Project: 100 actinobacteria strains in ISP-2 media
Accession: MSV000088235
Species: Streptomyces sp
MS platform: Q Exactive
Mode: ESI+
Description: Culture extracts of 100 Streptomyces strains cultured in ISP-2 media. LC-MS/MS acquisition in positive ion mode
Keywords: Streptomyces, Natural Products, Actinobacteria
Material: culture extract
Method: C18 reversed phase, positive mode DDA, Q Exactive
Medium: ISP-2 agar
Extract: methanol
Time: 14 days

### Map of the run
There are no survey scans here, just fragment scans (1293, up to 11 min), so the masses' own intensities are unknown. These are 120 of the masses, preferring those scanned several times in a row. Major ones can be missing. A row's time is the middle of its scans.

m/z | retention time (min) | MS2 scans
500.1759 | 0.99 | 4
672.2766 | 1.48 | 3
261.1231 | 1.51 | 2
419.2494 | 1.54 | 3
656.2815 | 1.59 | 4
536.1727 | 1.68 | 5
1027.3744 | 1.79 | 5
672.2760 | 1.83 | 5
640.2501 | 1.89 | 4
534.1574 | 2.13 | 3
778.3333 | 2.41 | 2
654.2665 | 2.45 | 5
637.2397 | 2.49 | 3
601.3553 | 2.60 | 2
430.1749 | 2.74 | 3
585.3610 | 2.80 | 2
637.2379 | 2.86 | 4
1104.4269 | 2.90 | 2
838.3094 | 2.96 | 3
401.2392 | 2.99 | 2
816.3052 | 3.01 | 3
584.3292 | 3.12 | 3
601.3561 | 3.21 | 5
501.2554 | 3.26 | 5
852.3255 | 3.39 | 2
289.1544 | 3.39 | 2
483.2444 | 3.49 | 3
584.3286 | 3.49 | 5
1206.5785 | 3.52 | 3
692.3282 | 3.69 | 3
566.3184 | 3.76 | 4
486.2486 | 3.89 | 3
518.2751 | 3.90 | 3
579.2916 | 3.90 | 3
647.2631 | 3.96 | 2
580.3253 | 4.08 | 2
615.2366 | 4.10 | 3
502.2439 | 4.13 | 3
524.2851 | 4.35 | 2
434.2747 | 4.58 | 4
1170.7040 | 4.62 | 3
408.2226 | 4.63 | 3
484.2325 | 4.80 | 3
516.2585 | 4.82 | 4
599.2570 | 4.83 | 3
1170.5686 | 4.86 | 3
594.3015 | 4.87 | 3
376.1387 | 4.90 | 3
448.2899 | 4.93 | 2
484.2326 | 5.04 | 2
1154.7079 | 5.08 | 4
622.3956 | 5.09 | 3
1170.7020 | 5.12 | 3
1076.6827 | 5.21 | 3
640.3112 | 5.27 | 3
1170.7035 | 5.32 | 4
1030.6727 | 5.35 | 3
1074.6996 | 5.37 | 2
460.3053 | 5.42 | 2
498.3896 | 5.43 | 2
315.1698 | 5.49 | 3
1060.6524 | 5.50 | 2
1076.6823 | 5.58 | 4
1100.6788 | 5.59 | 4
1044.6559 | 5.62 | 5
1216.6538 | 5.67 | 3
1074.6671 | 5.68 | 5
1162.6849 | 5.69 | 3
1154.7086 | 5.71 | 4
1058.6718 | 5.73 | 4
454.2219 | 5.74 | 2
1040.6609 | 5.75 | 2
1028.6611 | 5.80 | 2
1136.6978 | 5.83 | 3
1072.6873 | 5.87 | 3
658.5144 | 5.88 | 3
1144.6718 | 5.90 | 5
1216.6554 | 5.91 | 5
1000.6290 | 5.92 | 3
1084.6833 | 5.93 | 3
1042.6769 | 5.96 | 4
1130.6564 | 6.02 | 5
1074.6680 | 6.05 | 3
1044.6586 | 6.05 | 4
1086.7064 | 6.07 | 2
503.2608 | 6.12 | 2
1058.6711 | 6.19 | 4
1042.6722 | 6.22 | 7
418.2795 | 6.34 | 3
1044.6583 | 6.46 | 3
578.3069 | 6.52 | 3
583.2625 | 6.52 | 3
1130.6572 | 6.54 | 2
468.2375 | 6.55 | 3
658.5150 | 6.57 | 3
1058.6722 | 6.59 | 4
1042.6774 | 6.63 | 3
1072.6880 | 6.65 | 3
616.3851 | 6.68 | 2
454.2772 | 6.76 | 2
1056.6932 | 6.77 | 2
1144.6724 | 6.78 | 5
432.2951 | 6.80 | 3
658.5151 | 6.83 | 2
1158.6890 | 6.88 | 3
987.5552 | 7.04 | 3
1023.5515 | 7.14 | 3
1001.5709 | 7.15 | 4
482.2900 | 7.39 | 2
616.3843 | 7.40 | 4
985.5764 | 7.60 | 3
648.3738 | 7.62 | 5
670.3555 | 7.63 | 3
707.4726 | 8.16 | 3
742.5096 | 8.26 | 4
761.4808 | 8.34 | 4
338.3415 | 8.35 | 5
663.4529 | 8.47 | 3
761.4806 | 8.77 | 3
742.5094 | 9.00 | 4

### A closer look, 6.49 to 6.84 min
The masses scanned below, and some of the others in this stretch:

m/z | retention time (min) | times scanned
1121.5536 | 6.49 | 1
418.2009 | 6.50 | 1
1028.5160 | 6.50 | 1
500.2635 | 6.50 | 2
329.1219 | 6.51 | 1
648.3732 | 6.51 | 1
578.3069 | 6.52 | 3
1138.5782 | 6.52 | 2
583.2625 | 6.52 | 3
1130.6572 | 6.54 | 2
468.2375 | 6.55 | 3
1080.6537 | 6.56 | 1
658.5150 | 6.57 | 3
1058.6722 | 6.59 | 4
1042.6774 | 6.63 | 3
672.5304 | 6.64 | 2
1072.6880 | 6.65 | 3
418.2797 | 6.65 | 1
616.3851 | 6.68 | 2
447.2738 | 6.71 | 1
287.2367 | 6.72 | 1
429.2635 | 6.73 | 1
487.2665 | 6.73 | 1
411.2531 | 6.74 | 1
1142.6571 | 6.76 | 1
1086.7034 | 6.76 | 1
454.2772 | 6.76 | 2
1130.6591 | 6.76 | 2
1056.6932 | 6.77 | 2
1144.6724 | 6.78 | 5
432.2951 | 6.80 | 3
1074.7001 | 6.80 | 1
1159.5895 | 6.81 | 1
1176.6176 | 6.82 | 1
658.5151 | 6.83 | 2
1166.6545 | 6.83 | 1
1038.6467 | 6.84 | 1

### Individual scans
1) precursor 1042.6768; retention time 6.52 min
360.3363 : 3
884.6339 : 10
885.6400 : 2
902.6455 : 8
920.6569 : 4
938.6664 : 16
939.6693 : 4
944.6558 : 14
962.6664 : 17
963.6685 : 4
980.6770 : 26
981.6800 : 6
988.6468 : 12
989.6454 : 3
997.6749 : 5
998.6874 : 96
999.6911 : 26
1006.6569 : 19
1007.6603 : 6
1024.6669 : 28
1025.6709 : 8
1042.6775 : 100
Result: Ion C54H96N3O16+, likely [M+H]+ of C54H95N3O16; structure open. Likely class: Macrolides and analogues.
Peak formulas, by exact mass: 884.6339 C51H86N3O9+; 902.6455 C51H88N3O10+; 920.6569 C51H90N3O11+; 938.6664 C51H92N3O12+; 944.6558 C53H90N3O11+; 962.6664 C53H92N3O12+; 980.6770 C53H94N3O13+; 988.6468 C54H90N3O13+; 998.6874 C53H96N3O14+; 1006.6569 C54H92N3O14+; 1024.6669 C54H94N3O15+; 1042.6775 C54H96N3O16+ (precursor)

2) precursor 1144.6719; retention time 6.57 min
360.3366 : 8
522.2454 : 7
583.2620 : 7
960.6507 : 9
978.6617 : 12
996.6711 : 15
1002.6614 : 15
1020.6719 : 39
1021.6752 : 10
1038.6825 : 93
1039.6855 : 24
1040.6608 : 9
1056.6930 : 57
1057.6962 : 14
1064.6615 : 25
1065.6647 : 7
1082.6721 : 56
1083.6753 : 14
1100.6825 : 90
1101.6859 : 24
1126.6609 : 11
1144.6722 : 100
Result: Tentative composition C57H98N3O20+.
Peak formulas, by exact mass: 360.3366 C23H42N3+; 960.6507 C53H90N3O12+; 978.6617 C53H92N3O13+; 996.6711 C53H94N3O14+; 1002.6614 C55H92N3O13+; 1020.6719 C55H94N3O14+; 1038.6825 C55H96N3O15+; 1040.6608 C54H94N3O16+; 1056.6930 C55H98N3O16+; 1064.6615 C56H94N3O16+; 1082.6721 C56H96N3O17+; 1100.6825 C56H98N3O18+; 1126.6609 C57H96N3O19+; 1144.6722 C57H98N3O20+ (precursor)

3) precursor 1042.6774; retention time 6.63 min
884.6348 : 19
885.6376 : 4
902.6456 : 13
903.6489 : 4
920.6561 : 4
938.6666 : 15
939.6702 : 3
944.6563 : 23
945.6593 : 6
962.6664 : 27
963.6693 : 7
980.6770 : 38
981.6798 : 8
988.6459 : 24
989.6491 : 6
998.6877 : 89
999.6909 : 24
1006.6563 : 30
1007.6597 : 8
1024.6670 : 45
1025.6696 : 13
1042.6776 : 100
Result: Ion C54H96N3O16+, likely [M+H]+ of C54H95N3O16; structure open. Likely class: Macrolides and analogues.
Peak formulas, by exact mass: 884.6348 C51H86N3O9+; 902.6456 C51H88N3O10+; 938.6666 C51H92N3O12+; 944.6563 C53H90N3O11+; 962.6664 C53H92N3O12+; 980.6770 C53H94N3O13+; 988.6459 C54H90N3O13+; 998.6877 C53H96N3O14+; 1006.6563 C54H92N3O14+; 1024.6670 C54H94N3O15+; 1042.6776 C54H96N3O16+ (precursor)

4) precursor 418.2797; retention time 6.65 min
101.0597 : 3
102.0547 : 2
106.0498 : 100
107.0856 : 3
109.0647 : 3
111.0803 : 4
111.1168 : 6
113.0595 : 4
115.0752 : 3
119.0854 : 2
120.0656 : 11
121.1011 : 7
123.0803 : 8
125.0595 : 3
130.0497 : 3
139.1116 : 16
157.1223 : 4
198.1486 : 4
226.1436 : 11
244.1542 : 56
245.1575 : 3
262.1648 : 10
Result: Ion C21H40NO7+, likely [M+H]+ of C21H39NO7; structure open.
Peak formulas, by exact mass: 106.0498 C3H8NO3+; 111.0803 C7H11O+; 111.1168 C8H15+; 120.0656 C4H10NO3+; 121.1011 C9H13+; 123.0803 C8H11O+; 139.1116 C9H15O+; 198.1486 C11H20NO2+; 226.1436 C12H20NO3+; 244.1542 C12H22NO4+; 262.1648 C12H24NO5+
Structure candidates for C21H39NO7 [M+H]+, most likely first: CC(C)CCCCC(CC(=O)NC(CO)C(=O)O)OC(=O)CC(O)CCC(C)C (16%); CCCCCCC(O)CC(=O)OC(CCCCCC)CC(=O)NC(CO)C(=O)O (in silico) (8%); CCC(C)CCC(O)CC(=O)OC(CCCC(C)C)CC(=O)NC(CO)C(=O)O (in silico) (3%); not listed (73%)

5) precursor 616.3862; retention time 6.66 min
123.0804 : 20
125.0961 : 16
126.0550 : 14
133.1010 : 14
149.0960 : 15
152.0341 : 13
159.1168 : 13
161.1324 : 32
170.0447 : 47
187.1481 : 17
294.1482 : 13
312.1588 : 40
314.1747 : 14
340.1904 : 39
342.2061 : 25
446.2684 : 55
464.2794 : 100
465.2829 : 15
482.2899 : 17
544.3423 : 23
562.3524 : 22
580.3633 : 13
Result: Ion C35H54NO8+, likely [M+H]+ of C35H53NO8; structure open.
Peak formulas, by exact mass: 123.0804 C8H11O+; 125.0961 C8H13O+; 126.0550 C6H8NO2+; 133.1010 C10H13+; 149.0960 C10H13O+; 152.0341 C7H6NO3+; 159.1168 C12H15+; 161.1324 C12H17+; 170.0447 C7H8NO4+; 187.1481 C14H19+; 294.1482 C19H20NO2+; 312.1588 C19H22NO3+; 314.1747 C19H24NO3+; 340.1904 C21H26NO3+; 342.2061 C21H28NO3+; 482.2899 C29H40NO5+; 544.3423 C35H46NO4+; 562.3524 C35H48NO5+; 580.3633 C35H50NO6+

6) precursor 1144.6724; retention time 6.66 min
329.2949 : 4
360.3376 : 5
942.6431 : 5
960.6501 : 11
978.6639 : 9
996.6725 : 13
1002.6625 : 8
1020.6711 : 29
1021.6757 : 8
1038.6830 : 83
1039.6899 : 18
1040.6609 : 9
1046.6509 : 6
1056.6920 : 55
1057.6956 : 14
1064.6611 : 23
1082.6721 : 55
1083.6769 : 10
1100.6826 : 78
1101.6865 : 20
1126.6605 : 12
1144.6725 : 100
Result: Tentative composition C57H98N3O20+.
Peak formulas, by exact mass: 329.2949 C22H37N2+; 360.3376 C23H42N3+; 942.6431 C53H88N3O11+; 960.6501 C53H90N3O12+; 978.6639 C53H92N3O13+; 996.6725 C53H94N3O14+; 1002.6625 C55H92N3O13+; 1020.6711 C55H94N3O14+; 1038.6830 C55H96N3O15+; 1039.6899 C55H97N3O15+•; 1040.6609 C54H94N3O16+; 1046.6509 C56H92N3O15+; 1056.6920 C55H98N3O16+; 1064.6611 C56H94N3O16+; 1082.6721 C56H96N3O17+; 1100.6826 C56H98N3O18+; 1126.6605 C57H96N3O19+; 1144.6725 C57H98N3O20+ (precursor)

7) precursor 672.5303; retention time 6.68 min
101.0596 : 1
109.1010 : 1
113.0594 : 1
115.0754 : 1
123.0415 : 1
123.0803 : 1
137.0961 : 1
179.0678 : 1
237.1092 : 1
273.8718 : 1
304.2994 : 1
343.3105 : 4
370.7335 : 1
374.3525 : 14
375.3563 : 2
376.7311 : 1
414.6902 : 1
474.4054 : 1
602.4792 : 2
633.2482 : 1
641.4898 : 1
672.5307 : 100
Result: Low-mass fragments fit 123.0803 C8H11O+, 115.0754 C6H11O2+, 113.0594 C6H9O2+, 109.1010 C8H13+, 101.0596 C5H9O2+. No confident formula. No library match.

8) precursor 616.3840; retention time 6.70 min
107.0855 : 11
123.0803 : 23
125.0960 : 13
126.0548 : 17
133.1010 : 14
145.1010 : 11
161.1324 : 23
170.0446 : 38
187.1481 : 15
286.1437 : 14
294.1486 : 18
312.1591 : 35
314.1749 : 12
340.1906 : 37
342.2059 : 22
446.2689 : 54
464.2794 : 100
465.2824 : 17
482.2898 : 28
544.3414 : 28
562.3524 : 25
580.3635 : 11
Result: Ion C35H54NO8+, likely [M+H]+ of C35H53NO8; structure open.
Peak formulas, by exact mass: 107.0855 C8H11+; 123.0803 C8H11O+; 125.0960 C8H13O+; 126.0548 C6H8NO2+; 133.1010 C10H13+; 145.1010 C11H13+; 161.1324 C12H17+; 170.0446 C7H8NO4+; 187.1481 C14H19+; 286.1437 C17H20NO3+; 294.1486 C19H20NO2+; 312.1591 C19H22NO3+; 314.1749 C19H24NO3+; 340.1906 C21H26NO3+; 342.2059 C21H28NO3+; 482.2898 C29H40NO5+; 544.3414 C35H46NO4+; 562.3524 C35H48NO5+; 580.3635 C35H50NO6+

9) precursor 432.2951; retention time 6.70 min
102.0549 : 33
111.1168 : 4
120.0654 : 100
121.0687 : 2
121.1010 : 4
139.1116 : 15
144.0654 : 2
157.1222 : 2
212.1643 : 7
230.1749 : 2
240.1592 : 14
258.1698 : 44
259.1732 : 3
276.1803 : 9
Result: [M+H]+ of C22H41NO7; probably CCC(C)CCC(O)CC(=O)OC(CCCCC(C)C)CC(=O)NC(CO)C(=O)O or a near isomer. Likely class: Carboxylic acids and derivatives.
Peak formulas, by exact mass: 102.0549 C4H8NO2+; 111.1168 C8H15+; 120.0654 C4H10NO3+; 121.1010 C9H13+; 139.1116 C9H15O+; 212.1643 C12H22NO2+; 240.1592 C13H22NO3+; 258.1698 C13H24NO4+; 276.1803 C13H26NO5+

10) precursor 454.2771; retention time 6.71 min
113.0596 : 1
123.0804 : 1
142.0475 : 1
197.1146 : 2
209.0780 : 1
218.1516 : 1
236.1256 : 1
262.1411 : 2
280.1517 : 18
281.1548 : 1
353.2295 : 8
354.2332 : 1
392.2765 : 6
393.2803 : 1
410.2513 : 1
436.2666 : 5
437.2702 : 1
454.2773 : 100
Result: Comes out with scan 9, and the two masses fit one molecule, C22H41NO7, as [M+H]+ there and [M+Na]+ here. The ion is then C22H41NNaO7+.
Peak formulas, by exact mass: 142.0475 C4H9NNaO3+; 197.1146 C9H18NaO3+; 280.1517 C13H23NNaO4+; 353.2295 C18H34NaO5+; 436.2666 C22H39NNaO6+; 454.2773 C22H41NNaO7+ (precursor)

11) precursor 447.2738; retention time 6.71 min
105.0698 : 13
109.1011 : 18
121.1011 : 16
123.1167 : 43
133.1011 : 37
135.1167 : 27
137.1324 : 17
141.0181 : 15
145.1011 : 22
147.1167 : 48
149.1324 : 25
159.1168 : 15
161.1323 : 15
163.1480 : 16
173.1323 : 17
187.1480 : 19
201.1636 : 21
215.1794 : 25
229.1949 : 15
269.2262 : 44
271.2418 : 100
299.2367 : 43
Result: The ion is C26H39O6+.
Peak formulas, by exact mass: 105.0698 C8H9+; 109.1011 C8H13+; 121.1011 C9H13+; 123.1167 C9H15+; 133.1011 C10H13+; 135.1167 C10H15+; 137.1324 C10H17+; 141.0181 C6H5O4+; 145.1011 C11H13+; 147.1167 C11H15+; 149.1324 C11H17+; 159.1168 C12H15+; 161.1323 C12H17+; 163.1480 C12H19+; 173.1323 C13H17+; 187.1480 C14H19+; 201.1636 C15H21+; 215.1794 C16H23+; 229.1949 C17H25+; 269.2262 C20H29+; 271.2418 C20H31+; 299.2367 C21H31O+

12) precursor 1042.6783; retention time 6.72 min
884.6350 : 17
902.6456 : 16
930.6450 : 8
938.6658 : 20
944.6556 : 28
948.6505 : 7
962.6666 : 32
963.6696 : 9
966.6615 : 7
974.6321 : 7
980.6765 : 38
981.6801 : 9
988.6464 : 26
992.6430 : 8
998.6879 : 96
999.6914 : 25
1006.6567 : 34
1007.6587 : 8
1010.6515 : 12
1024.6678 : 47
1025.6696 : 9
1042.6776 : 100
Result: Ion C54H96N3O16+, likely [M+H]+ of C54H95N3O16; structure open. Likely class: Macrolides and analogues.
Peak formulas, by exact mass: 884.6350 C51H86N3O9+; 902.6456 C51H88N3O10+; 938.6658 C51H92N3O12+; 944.6556 C53H90N3O11+; 948.6505 C52H90N3O12+; 962.6666 C53H92N3O12+; 966.6615 C52H92N3O13+; 974.6321 C53H88N3O13+; 980.6765 C53H94N3O13+; 988.6464 C54H90N3O13+; 992.6430 C53H90N3O14+; 998.6879 C53H96N3O14+; 1006.6567 C54H92N3O14+; 1010.6515 C53H92N3O15+; 1024.6678 C54H94N3O15+; 1042.6776 C54H96N3O16+ (precursor)

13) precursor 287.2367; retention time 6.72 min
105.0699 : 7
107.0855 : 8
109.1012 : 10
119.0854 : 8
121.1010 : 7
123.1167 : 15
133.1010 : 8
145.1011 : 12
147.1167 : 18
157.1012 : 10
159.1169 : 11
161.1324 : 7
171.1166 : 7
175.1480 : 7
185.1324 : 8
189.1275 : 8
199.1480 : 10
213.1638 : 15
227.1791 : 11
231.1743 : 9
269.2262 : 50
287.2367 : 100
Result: The ion is C20H31O+.
Peak formulas, by exact mass: 105.0699 C8H9+; 107.0855 C8H11+; 109.1012 C8H13+; 119.0854 C9H11+; 121.1010 C9H13+; 123.1167 C9H15+; 133.1010 C10H13+; 145.1011 C11H13+; 147.1167 C11H15+; 157.1012 C12H13+; 159.1169 C12H15+; 161.1324 C12H17+; 171.1166 C13H15+; 175.1480 C13H19+; 185.1324 C14H17+; 189.1275 C13H17O+; 199.1480 C15H19+; 213.1638 C16H21+; 227.1791 C17H23+; 231.1743 C16H23O+; 269.2262 C20H29+; 287.2367 C20H31O+ (precursor)

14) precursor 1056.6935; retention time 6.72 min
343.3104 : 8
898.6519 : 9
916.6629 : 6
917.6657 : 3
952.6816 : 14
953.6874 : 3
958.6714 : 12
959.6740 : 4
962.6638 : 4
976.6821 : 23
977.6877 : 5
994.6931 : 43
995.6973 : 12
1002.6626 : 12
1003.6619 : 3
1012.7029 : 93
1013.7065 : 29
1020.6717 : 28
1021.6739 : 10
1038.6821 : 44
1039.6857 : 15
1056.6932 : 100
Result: Neutral losses: H2O to 1038.6821, 2 H2O to 1020.6717, CO2 to 1012.7029, 3 H2O to 1002.6626. No confident formula. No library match.

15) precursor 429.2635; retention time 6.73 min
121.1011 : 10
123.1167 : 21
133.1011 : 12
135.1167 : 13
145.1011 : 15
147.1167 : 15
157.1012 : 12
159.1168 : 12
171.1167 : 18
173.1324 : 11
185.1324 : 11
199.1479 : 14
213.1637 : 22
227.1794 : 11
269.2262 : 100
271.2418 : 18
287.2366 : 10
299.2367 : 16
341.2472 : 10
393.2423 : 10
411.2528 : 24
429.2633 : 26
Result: The ion is C26H37O5+.
Peak formulas, by exact mass: 121.1011 C9H13+; 123.1167 C9H15+; 133.1011 C10H13+; 135.1167 C10H15+; 145.1011 C11H13+; 147.1167 C11H15+; 157.1012 C12H13+; 159.1168 C12H15+; 171.1167 C13H15+; 173.1324 C13H17+; 185.1324 C14H17+; 199.1479 C15H19+; 213.1637 C16H21+; 227.1794 C17H23+; 269.2262 C20H29+; 271.2418 C20H31+; 287.2366 C20H31O+; 299.2367 C21H31O+; 341.2472 C23H33O2+; 393.2423 C26H33O3+; 411.2528 C26H35O4+; 429.2633 C26H37O5+ (precursor)

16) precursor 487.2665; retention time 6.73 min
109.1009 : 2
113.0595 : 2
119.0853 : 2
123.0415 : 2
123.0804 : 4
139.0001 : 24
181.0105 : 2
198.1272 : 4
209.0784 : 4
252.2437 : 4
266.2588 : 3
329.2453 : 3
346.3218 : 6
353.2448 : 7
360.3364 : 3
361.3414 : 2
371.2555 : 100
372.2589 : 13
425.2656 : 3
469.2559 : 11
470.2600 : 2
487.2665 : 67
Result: Tentative composition C26H40NaO7+.
Peak formulas, by exact mass: 139.0001 C4H4NaO4+; 353.2448 C22H34NaO2+; 371.2555 C22H36NaO3+; 469.2559 C26H38NaO6+; 487.2665 C26H40NaO7+ (precursor)

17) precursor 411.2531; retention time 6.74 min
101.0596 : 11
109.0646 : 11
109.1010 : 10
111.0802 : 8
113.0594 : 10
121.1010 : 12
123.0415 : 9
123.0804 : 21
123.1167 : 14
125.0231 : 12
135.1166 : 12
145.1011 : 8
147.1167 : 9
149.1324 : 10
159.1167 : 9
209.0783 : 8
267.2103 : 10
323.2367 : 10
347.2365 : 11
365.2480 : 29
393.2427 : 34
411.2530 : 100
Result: The ion is C26H35O4+.
Peak formulas, by exact mass: 101.0596 C5H9O2+; 109.0646 C7H9O+; 109.1010 C8H13+; 111.0802 C7H11O+; 113.0594 C6H9O2+; 121.1010 C9H13+; 123.0804 C8H11O+; 123.1167 C9H15+; 125.0231 C6H5O3+; 135.1166 C10H15+; 145.1011 C11H13+; 147.1167 C11H15+; 149.1324 C11H17+; 159.1167 C12H15+; 267.2103 C20H27+; 323.2367 C23H31O+; 347.2365 C25H31O+; 365.2480 C25H33O2+; 393.2427 C26H33O3+; 411.2530 C26H35O4+ (precursor)

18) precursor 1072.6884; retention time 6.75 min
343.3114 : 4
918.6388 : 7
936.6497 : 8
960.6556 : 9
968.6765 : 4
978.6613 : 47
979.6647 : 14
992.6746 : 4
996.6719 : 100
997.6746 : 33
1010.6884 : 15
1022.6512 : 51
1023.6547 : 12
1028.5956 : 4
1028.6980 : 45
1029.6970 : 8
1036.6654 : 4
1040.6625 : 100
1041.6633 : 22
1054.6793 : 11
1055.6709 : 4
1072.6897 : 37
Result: Ion C55H98N3O17+, likely [M+H]+ of C55H97N3O17; structure open. Likely class: Macrolides and analogues.
Peak formulas, by exact mass: 918.6388 C51H88N3O11+; 936.6497 C51H90N3O12+; 968.6765 C52H94N3O13+; 978.6613 C53H92N3O13+; 996.6719 C53H94N3O14+; 1010.6884 C54H96N3O14+; 1022.6512 C54H92N3O15+; 1028.6980 C54H98N3O15+; 1036.6654 C55H94N3O15+; 1040.6625 C54H94N3O16+; 1054.6793 C55H96N3O16+; 1072.6897 C55H98N3O17+ (precursor)

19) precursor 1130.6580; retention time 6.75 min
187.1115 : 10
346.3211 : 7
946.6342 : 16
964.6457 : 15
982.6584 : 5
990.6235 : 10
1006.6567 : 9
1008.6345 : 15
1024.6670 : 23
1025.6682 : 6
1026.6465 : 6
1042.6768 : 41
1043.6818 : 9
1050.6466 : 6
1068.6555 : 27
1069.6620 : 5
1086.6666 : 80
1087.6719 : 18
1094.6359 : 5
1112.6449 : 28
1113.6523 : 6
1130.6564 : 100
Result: Neutral losses: CO2 to 1086.6666. No confident formula. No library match.

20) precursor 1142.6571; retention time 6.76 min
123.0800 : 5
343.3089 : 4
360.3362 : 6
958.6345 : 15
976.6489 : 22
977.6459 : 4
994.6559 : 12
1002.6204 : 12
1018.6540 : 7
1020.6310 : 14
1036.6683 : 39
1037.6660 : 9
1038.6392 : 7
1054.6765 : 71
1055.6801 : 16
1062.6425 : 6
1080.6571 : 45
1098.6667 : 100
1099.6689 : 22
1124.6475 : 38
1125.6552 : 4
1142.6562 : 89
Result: Neutral losses: H2O to 1124.6475, CO2 to 1098.6667. No confident formula. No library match.

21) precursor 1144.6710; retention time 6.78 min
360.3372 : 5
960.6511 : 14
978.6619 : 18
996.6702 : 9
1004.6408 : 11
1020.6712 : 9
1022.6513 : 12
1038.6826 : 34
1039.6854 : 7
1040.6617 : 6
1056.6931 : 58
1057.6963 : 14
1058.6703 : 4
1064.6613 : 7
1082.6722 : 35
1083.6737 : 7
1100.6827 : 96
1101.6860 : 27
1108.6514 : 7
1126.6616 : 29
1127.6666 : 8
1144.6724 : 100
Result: Tentative composition C57H98N3O20+.
Peak formulas, by exact mass: 360.3372 C23H42N3+; 960.6511 C53H90N3O12+; 978.6619 C53H92N3O13+; 996.6702 C53H94N3O14+; 1004.6408 C54H90N3O14+; 1020.6712 C55H94N3O14+; 1022.6513 C54H92N3O15+; 1038.6826 C55H96N3O15+; 1040.6617 C54H94N3O16+; 1056.6931 C55H98N3O16+; 1064.6613 C56H94N3O16+; 1082.6722 C56H96N3O17+; 1100.6827 C56H98N3O18+; 1108.6514 C57H94N3O18+; 1126.6616 C57H96N3O19+; 1144.6724 C57H98N3O20+ (precursor)

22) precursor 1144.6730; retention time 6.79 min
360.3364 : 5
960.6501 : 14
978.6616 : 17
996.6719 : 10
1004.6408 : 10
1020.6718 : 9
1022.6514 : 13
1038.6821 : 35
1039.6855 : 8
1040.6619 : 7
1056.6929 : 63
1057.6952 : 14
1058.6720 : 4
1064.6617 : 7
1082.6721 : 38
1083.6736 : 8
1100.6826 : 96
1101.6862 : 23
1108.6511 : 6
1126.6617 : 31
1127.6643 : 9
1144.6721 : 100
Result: Tentative composition C57H98N3O20+.
Peak formulas, by exact mass: 360.3364 C23H42N3+; 960.6501 C53H90N3O12+; 978.6616 C53H92N3O13+; 996.6719 C53H94N3O14+; 1004.6408 C54H90N3O14+; 1020.6718 C55H94N3O14+; 1022.6514 C54H92N3O15+; 1038.6821 C55H96N3O15+; 1040.6619 C54H94N3O16+; 1056.6929 C55H98N3O16+; 1058.6720 C54H96N3O17+; 1064.6617 C56H94N3O16+; 1082.6721 C56H96N3O17+; 1100.6826 C56H98N3O18+; 1108.6511 C57H94N3O18+; 1126.6617 C57H96N3O19+; 1144.6721 C57H98N3O20+ (precursor)

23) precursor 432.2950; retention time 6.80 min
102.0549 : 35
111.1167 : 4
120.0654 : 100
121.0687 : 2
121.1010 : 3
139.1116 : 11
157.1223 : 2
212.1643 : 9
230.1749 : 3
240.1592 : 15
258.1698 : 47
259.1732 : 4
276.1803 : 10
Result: [M+H]+ of C22H41NO7; probably CCC(C)CCC(O)CC(=O)OC(CCCCC(C)C)CC(=O)NC(CO)C(=O)O or a near isomer. Likely class: Carboxylic acids and derivatives.
Peak formulas, by exact mass: 102.0549 C4H8NO2+; 120.0654 C4H10NO3+; 139.1116 C9H15O+; 212.1643 C12H22NO2+; 240.1592 C13H22NO3+; 258.1698 C13H24NO4+; 276.1803 C13H26NO5+

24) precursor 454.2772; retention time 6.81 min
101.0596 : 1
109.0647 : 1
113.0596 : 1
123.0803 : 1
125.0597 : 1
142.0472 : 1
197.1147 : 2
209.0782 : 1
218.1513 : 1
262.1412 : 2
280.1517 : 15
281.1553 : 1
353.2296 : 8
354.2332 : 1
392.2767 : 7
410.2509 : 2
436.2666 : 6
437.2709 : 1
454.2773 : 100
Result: Appears at about the same time as scan 9, and the two masses fit one molecule, C22H41NO7, as [M+H]+ there and [M+Na]+ here. So this ion is probably C22H41NNaO7+.
Peak formulas, by exact mass: 142.0472 C4H9NNaO3+; 197.1147 C9H18NaO3+; 280.1517 C13H23NNaO4+; 353.2296 C18H34NaO5+; 436.2666 C22H39NNaO6+; 454.2773 C22H41NNaO7+ (precursor)

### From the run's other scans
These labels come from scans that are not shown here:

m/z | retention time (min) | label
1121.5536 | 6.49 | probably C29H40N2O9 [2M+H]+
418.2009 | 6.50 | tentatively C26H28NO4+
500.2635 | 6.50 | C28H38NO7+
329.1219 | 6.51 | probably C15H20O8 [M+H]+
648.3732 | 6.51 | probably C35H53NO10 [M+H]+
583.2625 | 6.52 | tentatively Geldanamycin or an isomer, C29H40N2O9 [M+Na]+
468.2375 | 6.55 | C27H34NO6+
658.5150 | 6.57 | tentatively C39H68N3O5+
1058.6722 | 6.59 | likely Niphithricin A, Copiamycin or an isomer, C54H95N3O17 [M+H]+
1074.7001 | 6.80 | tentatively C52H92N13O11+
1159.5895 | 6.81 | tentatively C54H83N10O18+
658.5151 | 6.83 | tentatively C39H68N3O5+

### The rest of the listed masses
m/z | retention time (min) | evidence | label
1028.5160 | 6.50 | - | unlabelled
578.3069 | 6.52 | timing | probably [M+NH4]+ of the molecule that gives 583.2625 (tentatively Geldanamycin or an isomer)
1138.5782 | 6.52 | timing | probably [2M+NH4]+ of the molecule that gives 1121.5536 (C29H40N2O9)
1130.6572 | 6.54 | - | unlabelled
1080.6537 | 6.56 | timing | probably [M+Na]+ of the molecule that gives 1058.6722 (likely Niphithricin A, Copiamycin or an isomer)
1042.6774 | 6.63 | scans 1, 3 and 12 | probably C54H95N3O16 [M+H]+
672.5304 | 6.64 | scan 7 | unlabelled
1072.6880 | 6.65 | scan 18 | probably C55H97N3O17 [M+H]+
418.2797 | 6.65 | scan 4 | probably C21H39NO7 [M+H]+
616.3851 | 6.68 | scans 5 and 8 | probably C35H53NO8 [M+H]+
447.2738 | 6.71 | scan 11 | C26H39O6+
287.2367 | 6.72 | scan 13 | C20H31O+
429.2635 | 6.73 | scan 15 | C26H37O5+
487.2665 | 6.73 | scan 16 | tentatively C26H40NaO7+
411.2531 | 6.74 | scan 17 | C26H35O4+
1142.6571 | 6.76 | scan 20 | unlabelled
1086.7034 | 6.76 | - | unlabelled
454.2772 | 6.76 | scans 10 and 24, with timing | probably [M+Na]+ of the molecule that gives 432.2951 (C22H41NO7)
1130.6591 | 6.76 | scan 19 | unlabelled
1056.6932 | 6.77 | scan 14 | unlabelled
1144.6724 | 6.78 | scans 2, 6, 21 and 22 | tentatively C57H98N3O20+
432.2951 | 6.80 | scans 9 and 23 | likely CCC(C)CCC(O)CC(=O)OC(CCCCC(C)C)CC(=O)NC(CO)C(=O)O or an isomer, C22H41NO7 [M+H]+
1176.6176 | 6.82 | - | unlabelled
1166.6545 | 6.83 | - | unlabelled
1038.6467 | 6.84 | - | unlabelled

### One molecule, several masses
- At 6.49 min, 2 masses probably come from one molecule, C29H40N2O9: 1121.5536 [2M+H]+ and 1138.5782 [2M+NH4]+.
- At 6.52 min, 2 masses probably come from one molecule, tentatively Geldanamycin or an isomer (C29H40N2O9): 583.2625 [M+Na]+ and 578.3069 [M+NH4]+.
- At 6.59 min, 2 masses probably come from one molecule, likely Niphithricin A, Copiamycin or an isomer (C54H95N3O17): 1058.6722 [M+H]+ and 1080.6537 [M+Na]+.
- At 6.80 min, 2 masses probably come from one molecule, likely CCC(C)CCC(O)CC(=O)OC(CCCCC(C)C)CC(=O)NC(CO)C(=O)O or an isomer (C22H41NO7): 432.2951 [M+H]+ and 454.2772 [M+Na]+.